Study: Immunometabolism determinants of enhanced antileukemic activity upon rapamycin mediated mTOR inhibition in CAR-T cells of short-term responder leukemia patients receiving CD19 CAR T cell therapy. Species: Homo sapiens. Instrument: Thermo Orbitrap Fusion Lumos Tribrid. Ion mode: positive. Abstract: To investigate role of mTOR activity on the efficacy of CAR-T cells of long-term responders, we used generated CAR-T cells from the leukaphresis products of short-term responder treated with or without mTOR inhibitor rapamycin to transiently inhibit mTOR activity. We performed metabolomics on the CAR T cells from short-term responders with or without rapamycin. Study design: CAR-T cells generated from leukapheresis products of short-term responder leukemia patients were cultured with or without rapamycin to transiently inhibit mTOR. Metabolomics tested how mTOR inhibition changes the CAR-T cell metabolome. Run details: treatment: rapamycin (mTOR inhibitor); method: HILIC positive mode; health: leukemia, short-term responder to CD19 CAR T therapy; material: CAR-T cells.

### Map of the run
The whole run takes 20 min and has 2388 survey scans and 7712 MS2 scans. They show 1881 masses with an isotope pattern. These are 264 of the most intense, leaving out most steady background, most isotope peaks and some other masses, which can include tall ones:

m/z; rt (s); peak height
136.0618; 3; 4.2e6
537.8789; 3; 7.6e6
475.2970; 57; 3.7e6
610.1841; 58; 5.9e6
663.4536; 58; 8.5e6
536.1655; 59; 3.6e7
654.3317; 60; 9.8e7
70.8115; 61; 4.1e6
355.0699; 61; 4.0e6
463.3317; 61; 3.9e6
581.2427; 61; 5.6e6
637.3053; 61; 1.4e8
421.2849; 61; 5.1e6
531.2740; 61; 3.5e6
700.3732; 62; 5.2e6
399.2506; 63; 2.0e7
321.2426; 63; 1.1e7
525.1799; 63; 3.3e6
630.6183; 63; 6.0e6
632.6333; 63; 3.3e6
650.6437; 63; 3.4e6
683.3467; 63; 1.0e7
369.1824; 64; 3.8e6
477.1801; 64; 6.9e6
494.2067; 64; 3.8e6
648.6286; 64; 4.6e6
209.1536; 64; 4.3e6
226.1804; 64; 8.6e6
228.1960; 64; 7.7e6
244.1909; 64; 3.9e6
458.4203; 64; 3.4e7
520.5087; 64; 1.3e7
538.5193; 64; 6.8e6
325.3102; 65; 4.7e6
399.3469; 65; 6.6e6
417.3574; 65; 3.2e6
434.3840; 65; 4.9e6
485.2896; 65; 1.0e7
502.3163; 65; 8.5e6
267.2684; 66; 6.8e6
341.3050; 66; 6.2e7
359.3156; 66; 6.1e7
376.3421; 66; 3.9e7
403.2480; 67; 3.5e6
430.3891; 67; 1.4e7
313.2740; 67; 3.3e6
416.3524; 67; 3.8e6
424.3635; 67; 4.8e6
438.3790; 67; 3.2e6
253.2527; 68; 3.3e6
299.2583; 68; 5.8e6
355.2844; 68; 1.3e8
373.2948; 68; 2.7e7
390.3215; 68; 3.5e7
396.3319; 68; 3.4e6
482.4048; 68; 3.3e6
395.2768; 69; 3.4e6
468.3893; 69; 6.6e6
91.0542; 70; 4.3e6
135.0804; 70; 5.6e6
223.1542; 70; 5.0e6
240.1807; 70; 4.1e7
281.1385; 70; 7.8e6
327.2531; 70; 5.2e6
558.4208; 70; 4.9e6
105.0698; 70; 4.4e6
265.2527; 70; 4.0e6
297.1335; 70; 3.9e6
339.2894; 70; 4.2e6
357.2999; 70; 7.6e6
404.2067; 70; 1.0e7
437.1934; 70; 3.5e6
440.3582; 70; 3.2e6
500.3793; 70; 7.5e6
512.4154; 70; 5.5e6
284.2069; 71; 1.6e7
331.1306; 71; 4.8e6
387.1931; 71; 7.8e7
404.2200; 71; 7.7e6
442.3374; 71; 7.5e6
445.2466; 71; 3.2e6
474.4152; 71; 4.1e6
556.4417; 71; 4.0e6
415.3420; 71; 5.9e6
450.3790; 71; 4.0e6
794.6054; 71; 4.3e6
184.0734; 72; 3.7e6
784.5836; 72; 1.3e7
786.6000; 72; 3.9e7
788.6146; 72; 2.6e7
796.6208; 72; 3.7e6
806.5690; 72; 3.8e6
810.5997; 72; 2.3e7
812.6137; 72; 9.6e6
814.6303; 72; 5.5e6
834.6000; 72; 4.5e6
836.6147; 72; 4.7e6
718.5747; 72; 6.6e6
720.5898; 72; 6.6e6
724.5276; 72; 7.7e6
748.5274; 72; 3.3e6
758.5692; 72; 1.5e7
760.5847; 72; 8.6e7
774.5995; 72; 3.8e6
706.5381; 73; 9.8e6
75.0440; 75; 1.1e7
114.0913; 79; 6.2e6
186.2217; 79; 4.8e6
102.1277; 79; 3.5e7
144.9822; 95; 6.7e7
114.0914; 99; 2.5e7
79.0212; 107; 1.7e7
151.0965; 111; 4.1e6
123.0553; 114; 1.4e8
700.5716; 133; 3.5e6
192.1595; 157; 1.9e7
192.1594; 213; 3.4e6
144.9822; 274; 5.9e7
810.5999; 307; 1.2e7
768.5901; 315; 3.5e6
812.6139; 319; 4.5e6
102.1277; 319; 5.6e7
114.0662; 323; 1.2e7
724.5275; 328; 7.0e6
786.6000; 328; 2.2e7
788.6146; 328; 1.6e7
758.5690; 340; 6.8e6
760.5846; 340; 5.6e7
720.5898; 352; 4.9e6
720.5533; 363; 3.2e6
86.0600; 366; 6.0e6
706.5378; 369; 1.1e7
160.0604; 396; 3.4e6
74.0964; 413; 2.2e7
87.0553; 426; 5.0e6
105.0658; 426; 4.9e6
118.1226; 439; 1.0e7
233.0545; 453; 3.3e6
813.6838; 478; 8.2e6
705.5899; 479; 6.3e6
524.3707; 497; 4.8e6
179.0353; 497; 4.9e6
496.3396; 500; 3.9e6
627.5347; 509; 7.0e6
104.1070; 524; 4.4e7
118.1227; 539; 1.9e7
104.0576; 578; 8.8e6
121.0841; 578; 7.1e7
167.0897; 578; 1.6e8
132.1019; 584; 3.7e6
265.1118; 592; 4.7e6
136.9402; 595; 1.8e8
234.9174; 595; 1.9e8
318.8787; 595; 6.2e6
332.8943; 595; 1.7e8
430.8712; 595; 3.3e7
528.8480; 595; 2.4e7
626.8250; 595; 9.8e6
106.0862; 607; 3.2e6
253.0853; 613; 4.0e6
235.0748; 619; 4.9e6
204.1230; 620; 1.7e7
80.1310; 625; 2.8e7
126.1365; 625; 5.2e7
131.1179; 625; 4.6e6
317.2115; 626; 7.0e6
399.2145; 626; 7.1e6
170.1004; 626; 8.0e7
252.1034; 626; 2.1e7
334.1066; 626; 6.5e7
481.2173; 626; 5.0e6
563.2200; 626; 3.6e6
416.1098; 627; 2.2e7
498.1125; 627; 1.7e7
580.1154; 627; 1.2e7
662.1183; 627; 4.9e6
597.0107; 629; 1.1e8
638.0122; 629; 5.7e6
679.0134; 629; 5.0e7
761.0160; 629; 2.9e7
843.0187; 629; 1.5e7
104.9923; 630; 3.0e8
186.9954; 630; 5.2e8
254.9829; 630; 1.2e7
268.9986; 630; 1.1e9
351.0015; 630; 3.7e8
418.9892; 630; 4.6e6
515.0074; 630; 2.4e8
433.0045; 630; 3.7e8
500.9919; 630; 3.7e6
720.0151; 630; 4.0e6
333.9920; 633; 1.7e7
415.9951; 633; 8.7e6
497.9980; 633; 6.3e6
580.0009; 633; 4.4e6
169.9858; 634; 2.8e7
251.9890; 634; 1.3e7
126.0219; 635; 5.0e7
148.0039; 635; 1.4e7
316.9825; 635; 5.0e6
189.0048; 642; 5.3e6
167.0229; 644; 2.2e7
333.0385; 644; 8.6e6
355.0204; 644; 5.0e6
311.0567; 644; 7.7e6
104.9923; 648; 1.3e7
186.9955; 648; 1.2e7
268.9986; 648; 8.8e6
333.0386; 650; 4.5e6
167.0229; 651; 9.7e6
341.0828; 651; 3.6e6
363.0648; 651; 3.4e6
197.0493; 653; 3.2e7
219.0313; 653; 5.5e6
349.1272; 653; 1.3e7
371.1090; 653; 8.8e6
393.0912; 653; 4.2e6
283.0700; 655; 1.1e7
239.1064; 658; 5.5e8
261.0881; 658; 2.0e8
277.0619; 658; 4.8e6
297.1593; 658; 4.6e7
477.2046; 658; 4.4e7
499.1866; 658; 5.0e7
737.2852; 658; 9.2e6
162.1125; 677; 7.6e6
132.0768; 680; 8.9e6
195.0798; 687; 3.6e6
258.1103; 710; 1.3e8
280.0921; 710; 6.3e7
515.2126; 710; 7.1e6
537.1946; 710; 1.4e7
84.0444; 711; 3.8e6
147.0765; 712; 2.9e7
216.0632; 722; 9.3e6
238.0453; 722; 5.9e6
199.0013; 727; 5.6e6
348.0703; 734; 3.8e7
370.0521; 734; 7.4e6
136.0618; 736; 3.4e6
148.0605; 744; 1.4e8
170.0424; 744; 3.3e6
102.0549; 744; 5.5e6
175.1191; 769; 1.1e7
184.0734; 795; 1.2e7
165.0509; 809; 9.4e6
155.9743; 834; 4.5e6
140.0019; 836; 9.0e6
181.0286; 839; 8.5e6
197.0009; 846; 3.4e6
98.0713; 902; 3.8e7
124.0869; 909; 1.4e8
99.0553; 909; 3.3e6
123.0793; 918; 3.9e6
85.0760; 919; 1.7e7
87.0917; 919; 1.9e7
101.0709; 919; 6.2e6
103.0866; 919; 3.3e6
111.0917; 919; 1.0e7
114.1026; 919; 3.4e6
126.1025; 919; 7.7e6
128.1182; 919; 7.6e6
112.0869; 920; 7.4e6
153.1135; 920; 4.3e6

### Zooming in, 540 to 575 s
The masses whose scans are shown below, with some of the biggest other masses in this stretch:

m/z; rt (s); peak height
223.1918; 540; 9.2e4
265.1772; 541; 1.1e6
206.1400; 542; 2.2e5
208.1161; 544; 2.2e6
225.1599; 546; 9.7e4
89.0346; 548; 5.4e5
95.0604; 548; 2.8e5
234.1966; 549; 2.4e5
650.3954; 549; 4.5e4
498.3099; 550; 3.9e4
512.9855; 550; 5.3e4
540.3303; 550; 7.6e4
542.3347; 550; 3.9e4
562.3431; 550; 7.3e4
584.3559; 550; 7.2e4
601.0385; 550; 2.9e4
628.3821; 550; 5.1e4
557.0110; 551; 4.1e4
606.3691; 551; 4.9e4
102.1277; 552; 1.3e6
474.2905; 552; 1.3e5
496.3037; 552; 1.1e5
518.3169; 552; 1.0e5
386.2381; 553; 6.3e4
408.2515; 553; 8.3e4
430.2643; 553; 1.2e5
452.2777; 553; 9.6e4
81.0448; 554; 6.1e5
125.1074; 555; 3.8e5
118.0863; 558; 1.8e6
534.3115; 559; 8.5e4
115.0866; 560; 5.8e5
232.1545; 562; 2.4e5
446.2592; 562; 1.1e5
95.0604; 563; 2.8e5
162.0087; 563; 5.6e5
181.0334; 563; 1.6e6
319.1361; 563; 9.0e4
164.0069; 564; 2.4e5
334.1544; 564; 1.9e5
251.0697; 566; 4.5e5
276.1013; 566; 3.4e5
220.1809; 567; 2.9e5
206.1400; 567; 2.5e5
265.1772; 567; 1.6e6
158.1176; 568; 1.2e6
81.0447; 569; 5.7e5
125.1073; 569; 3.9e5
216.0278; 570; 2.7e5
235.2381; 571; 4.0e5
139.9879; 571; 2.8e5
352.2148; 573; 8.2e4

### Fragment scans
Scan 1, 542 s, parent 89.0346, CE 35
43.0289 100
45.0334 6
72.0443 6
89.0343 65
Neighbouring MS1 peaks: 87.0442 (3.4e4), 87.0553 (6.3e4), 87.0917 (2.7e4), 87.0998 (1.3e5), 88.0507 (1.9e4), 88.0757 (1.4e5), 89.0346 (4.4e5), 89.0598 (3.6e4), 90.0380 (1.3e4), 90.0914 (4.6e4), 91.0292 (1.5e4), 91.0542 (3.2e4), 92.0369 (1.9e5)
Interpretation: Likely formula C2H4N2O2 ([M+H]+, ion C2H5N2O2+).

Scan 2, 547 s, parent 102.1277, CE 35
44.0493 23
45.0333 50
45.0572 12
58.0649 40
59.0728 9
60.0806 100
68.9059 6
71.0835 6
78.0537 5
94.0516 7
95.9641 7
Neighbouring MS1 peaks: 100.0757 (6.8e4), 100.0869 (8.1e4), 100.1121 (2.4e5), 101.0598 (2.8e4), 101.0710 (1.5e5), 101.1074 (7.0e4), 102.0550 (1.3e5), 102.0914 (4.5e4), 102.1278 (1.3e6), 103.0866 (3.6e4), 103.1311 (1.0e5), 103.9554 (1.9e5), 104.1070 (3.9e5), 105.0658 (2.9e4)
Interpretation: Composition C6H16N+; not identified further. Likely class: Organonitrogen compounds.
Assigned peaks: 44.0493 C2H6N+; 58.0649 C3H8N+; 60.0806 C3H10N+

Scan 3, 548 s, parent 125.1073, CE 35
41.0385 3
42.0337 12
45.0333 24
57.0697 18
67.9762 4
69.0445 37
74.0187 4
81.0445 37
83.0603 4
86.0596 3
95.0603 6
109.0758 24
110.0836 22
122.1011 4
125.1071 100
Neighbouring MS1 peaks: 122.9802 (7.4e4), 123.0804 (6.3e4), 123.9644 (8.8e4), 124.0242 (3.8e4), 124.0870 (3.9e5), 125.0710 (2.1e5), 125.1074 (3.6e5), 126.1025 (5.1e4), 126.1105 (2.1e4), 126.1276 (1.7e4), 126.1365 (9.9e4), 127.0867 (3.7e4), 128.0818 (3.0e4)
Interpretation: Composition C7H13N2+; not identified further.
Assigned peaks: 41.0385 C3H5+; 42.0337 C2H4N+; 57.0697 C4H9+; 69.0445 C3H5N2+; 81.0445 C4H5N2+; 83.0603 C4H7N2+; 95.0603 C5H7N2+; 109.0758 C6H9N2+; 125.1071 C7H13N2+ (precursor)

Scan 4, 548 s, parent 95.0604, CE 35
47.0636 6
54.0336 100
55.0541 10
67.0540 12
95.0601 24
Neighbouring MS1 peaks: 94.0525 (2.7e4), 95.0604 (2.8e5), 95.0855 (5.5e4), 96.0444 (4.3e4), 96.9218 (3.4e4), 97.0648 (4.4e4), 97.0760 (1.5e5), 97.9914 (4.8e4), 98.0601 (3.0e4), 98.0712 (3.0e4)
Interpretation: Composition C5H7N2+; not identified further.
Assigned peaks: 54.0336 C3H4N+; 55.0541 C4H7+; 95.0601 C5H7N2+ (precursor)

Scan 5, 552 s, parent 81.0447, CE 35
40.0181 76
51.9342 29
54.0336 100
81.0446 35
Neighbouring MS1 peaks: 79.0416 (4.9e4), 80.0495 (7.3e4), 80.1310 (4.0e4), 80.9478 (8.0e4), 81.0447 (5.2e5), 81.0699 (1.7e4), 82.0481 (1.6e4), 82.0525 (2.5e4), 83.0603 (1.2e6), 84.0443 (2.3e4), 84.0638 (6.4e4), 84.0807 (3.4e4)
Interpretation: Composition C4H5N2+; not identified further.
Assigned peaks: 40.0181 C2H2N+; 54.0336 C3H4N+; 81.0446 C4H5N2+ (precursor)

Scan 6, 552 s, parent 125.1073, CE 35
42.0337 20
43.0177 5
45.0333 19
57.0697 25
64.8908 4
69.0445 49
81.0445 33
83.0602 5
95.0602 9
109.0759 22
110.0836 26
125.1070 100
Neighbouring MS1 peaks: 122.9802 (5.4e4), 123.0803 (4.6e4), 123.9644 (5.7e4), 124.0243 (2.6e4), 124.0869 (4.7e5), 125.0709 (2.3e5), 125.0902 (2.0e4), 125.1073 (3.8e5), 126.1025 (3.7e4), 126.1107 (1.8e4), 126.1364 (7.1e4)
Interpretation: Composition C7H13N2+; not identified further.
Assigned peaks: 42.0337 C2H4N+; 57.0697 C4H9+; 69.0445 C3H5N2+; 81.0445 C4H5N2+; 83.0602 C4H7N2+; 95.0602 C5H7N2+; 109.0759 C6H9N2+; 125.1070 C7H13N2+ (precursor)

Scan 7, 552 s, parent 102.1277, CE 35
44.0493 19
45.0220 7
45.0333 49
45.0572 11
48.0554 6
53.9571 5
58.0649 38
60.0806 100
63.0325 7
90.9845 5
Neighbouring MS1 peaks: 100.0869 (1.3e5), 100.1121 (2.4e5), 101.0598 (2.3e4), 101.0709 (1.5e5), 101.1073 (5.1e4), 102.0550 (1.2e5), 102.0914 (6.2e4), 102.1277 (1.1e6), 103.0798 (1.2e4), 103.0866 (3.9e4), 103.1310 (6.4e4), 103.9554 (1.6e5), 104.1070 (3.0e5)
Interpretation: Composition C6H16N+; not identified further.
Assigned peaks: 44.0493 C2H6N+; 58.0649 C3H8N+; 60.0806 C3H10N+

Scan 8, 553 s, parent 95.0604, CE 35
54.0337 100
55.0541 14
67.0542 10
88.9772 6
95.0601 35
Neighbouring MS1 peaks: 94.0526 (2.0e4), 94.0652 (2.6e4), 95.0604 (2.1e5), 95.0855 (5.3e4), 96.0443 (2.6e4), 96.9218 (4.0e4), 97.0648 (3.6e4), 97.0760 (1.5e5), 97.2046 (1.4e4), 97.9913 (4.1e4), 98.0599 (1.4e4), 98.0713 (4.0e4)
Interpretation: Composition C5H7N2+; not identified further.
Assigned peaks: 54.0337 C3H4N+; 55.0541 C4H7+; 95.0601 C5H7N2+ (precursor)

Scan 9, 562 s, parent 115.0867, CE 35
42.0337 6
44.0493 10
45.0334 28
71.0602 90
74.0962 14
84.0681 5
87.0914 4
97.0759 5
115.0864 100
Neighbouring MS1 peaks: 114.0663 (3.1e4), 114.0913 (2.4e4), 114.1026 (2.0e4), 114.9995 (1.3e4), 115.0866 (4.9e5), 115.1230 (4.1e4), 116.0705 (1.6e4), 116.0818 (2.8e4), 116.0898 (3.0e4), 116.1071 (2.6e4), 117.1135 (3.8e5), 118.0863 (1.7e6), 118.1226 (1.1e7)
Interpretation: [M+H]+ of C5H10N2O; best candidate, uncertain: 2-(4,5-dihydro-1H-imidazol-3-ium-3-yl)ethanol, OCC[N+]1=CNCC1.
Ranked candidates for C5H11N2O [M+H]+: 0.50 2-(4,5-dihydro-1H-imidazol-3-ium-3-yl)ethanol, OCC[N+]1=CNCC1; 0.50 not listed
Assigned peaks: 42.0337 C2H4N+; 44.0493 C2H6N+; 45.0334 C2H5O+; 71.0602 C3H7N2+; 87.0914 C4H11N2+; 97.0759 C5H9N2+; 115.0864 C5H11N2O+ (precursor)

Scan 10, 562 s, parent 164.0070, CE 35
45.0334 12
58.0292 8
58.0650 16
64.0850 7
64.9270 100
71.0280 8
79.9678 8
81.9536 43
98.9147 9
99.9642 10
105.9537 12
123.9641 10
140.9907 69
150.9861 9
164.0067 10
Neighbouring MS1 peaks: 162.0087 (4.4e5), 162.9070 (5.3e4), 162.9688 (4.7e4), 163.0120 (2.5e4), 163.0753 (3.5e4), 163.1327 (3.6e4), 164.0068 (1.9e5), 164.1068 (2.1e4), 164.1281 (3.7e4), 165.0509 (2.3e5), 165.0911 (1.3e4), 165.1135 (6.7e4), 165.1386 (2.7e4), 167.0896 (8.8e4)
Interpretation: Reads as inorganic or metal-containing ion.

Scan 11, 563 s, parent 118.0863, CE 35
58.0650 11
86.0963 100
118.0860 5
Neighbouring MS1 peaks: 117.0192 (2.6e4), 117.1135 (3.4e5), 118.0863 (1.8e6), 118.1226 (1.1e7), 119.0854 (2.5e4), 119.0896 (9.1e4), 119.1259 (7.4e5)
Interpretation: Composition C5H12NO2+; not identified further. The spectrum may be mixed.

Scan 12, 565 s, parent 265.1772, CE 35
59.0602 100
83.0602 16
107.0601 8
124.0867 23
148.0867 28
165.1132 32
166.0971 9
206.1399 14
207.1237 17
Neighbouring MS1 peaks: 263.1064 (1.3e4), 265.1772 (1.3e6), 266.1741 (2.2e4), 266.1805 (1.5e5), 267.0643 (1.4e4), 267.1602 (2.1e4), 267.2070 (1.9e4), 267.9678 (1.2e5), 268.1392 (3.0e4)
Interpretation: Candidate ion formulas, none certain: C12H21N6O+, score 0.66. The first would be C12H20N6O as [M+H]+. If C12H21N6O+: assigned product ions: 207.1237 C10H15N4O+, 206.1399 C10H16N5+, 166.0971 C8H12N3O+, 165.1132 C8H13N4+, 148.0867 C8H10N3+, 124.0867 C6H10N3+, 107.0601 C6H7N2+, 83.0602 C4H7N2+, 59.0602 C2H7N2+.

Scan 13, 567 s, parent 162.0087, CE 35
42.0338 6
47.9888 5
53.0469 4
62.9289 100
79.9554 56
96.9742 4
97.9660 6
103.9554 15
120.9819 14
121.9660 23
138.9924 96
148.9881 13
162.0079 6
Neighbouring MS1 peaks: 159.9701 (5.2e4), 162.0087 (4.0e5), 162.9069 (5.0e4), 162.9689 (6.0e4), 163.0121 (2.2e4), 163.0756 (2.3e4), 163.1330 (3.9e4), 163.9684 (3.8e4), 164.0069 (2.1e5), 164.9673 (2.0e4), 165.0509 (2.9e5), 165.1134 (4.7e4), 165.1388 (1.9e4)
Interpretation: Reads as inorganic or metal-containing ion.

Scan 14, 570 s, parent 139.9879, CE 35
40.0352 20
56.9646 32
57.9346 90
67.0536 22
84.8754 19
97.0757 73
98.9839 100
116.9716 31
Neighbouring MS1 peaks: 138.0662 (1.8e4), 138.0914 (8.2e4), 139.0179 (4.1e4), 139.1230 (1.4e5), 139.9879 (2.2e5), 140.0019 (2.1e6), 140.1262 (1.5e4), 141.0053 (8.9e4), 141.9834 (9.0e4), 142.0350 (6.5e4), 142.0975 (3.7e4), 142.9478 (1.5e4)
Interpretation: Reads as inorganic or metal-containing ion. The spectrum may be mixed.

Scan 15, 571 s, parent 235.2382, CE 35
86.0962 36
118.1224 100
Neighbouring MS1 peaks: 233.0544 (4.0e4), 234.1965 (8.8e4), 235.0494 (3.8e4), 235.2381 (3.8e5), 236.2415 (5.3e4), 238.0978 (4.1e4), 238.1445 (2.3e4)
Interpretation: Ion formula probably C12H31N2O2+.
Assigned peaks: 86.0962 C5H12N+; 118.1224 C6H16NO+

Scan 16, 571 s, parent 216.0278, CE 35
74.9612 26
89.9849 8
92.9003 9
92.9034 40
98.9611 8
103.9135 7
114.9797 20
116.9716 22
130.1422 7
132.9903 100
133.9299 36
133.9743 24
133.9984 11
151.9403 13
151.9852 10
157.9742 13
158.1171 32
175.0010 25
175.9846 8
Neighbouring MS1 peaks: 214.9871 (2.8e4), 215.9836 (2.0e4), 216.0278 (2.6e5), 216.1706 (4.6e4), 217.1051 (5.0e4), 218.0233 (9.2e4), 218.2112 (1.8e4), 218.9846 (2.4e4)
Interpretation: Reads as inorganic or metal-containing ion.

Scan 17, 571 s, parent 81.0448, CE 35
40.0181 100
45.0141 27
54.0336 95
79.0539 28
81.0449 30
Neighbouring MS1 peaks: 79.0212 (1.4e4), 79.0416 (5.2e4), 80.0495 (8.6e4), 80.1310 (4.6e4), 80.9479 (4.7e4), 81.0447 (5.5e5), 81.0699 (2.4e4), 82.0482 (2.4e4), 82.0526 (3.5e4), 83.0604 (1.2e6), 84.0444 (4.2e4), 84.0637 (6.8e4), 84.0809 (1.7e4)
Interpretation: Composition C4H5N2+; not identified further.
Assigned peaks: 40.0181 C2H2N+; 54.0336 C3H4N+; 81.0449 C4H5N2+ (precursor)

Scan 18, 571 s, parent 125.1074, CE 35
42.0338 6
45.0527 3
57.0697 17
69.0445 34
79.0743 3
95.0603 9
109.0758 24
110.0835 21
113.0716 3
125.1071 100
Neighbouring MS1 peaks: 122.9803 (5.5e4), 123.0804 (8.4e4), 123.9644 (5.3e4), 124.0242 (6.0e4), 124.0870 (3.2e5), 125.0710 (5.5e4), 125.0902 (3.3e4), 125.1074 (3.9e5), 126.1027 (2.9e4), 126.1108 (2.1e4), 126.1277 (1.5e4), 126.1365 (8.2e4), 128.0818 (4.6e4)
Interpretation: Composition C7H13N2+; not identified further. Likely class: Azoles.
Assigned peaks: 42.0338 C2H4N+; 57.0697 C4H9+; 69.0445 C3H5N2+; 95.0603 C5H7N2+; 109.0758 C6H9N2+; 125.1071 C7H13N2+ (precursor)

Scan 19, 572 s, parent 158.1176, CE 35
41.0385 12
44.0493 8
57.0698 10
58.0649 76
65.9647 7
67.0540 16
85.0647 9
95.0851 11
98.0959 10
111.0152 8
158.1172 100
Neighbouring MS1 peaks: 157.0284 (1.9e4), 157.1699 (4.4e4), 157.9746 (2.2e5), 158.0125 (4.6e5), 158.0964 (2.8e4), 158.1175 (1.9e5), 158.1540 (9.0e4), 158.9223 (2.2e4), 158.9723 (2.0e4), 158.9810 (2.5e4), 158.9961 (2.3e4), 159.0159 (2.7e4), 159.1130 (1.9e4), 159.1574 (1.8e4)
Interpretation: Composition C8H16NO2+; not identified further.
Ranked candidates for C8H16NO2 [M]+: 0.06 C[N+]1(C)CCCC1CC(=O)O (in silico); 0.05 methyl (2S)-1,1-dimethylpyrrolidin-1-ium-2-carboxylate, COC(=O)C1CCC[N+]1(C)C; 0.89 not listed
Assigned peaks: 41.0385 C3H5+; 44.0493 C2H6N+; 57.0698 C4H9+; 58.0649 C3H8N+; 67.0540 C5H7+; 85.0647 C5H9O+; 95.0851 C7H11+; 98.0959 C6H12N+; 158.1172 C8H16NO2+ (precursor)

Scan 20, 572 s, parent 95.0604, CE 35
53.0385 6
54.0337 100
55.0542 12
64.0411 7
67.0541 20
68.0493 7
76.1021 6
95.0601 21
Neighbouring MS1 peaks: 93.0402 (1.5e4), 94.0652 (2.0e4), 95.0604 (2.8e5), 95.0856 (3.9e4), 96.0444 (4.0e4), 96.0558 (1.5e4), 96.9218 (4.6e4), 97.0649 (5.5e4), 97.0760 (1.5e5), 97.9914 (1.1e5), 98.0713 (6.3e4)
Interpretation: Composition C5H7N2+; not identified further. Possibly formed in the source.
Assigned peaks: 53.0385 C4H5+; 54.0337 C3H4N+; 55.0542 C4H7+; 68.0493 C4H6N+; 95.0601 C5H7N2+ (precursor)

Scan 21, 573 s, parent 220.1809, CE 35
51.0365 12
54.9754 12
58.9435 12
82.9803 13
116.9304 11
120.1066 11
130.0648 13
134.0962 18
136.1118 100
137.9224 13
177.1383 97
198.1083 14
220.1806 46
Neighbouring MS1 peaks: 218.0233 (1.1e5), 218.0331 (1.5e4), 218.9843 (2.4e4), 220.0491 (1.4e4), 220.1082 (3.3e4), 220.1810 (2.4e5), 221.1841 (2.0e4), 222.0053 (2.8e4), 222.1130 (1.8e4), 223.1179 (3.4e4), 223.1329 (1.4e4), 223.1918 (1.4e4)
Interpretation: Ion formula probably C13H22N3+. This scan alone may not settle the call.
Assigned peaks: 134.0962 C9H12N+; 136.1118 C9H14N+; 177.1383 C11H17N2+; 220.1806 C13H22N3+ (precursor)

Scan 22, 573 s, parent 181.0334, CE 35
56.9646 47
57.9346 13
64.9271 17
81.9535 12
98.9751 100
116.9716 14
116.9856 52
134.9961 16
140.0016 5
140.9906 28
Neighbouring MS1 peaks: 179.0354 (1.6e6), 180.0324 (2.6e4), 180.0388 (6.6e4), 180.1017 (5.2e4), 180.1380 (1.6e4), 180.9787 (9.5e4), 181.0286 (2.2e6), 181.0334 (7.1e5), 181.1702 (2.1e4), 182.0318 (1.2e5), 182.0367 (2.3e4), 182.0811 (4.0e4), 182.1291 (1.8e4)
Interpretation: Reads as inorganic or metal-containing ion. The spectrum may be mixed.

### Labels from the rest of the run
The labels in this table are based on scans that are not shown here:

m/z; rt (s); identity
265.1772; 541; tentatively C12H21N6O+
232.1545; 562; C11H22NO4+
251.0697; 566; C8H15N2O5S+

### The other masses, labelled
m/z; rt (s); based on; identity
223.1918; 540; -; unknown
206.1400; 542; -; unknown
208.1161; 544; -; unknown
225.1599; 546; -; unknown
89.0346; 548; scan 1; probably C2H4N2O2 [M+H]+
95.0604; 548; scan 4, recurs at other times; C5H7N2+ (perhaps background, or a peak's tail)
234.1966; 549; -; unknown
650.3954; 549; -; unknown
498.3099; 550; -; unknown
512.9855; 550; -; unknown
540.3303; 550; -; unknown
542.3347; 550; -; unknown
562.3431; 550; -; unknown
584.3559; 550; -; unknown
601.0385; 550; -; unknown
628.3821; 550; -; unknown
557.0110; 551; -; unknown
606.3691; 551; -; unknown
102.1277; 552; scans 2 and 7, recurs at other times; C6H16N+ (perhaps background, or a peak's tail)
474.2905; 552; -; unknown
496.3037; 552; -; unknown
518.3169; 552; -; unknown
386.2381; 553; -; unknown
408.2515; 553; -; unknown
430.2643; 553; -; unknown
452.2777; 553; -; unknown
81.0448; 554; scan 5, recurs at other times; C4H5N2+ (perhaps background, or a peak's tail)
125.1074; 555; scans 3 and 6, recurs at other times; C7H13N2+ (perhaps background, or a peak's tail)
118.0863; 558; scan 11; probably C5H12NO2+ (the spectrum may be mixed)
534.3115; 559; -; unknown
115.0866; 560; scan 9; tentatively 2-(4,5-dihydro-1H-imidazol-3-ium-3-yl)ethanol, C5H10N2O [M+H]+
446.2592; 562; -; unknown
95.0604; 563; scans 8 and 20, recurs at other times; C5H7N2+ (perhaps background, or a peak's tail)
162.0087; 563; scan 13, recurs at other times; probably an inorganic or metal-containing ion (perhaps background, or a peak's tail)
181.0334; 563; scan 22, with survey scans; probably an isotope peak of 179.0353
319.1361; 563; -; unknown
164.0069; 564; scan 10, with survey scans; probably an isotope peak of 162.0087
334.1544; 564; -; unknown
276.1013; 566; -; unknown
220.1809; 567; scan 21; tentatively C13H22N3+
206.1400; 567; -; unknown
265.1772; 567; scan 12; unknown
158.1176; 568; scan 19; C8H16NO2+
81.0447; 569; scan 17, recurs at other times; C4H5N2+ (perhaps background, or a peak's tail)
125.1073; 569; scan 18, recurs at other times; C7H13N2+ (perhaps background, or a peak's tail)
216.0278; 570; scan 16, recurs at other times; probably an inorganic or metal-containing ion (perhaps background, or a peak's tail)
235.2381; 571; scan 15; tentatively C12H31N2O2+
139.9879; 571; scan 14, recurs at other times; probably an inorganic or metal-containing ion (perhaps background, or a peak's tail)
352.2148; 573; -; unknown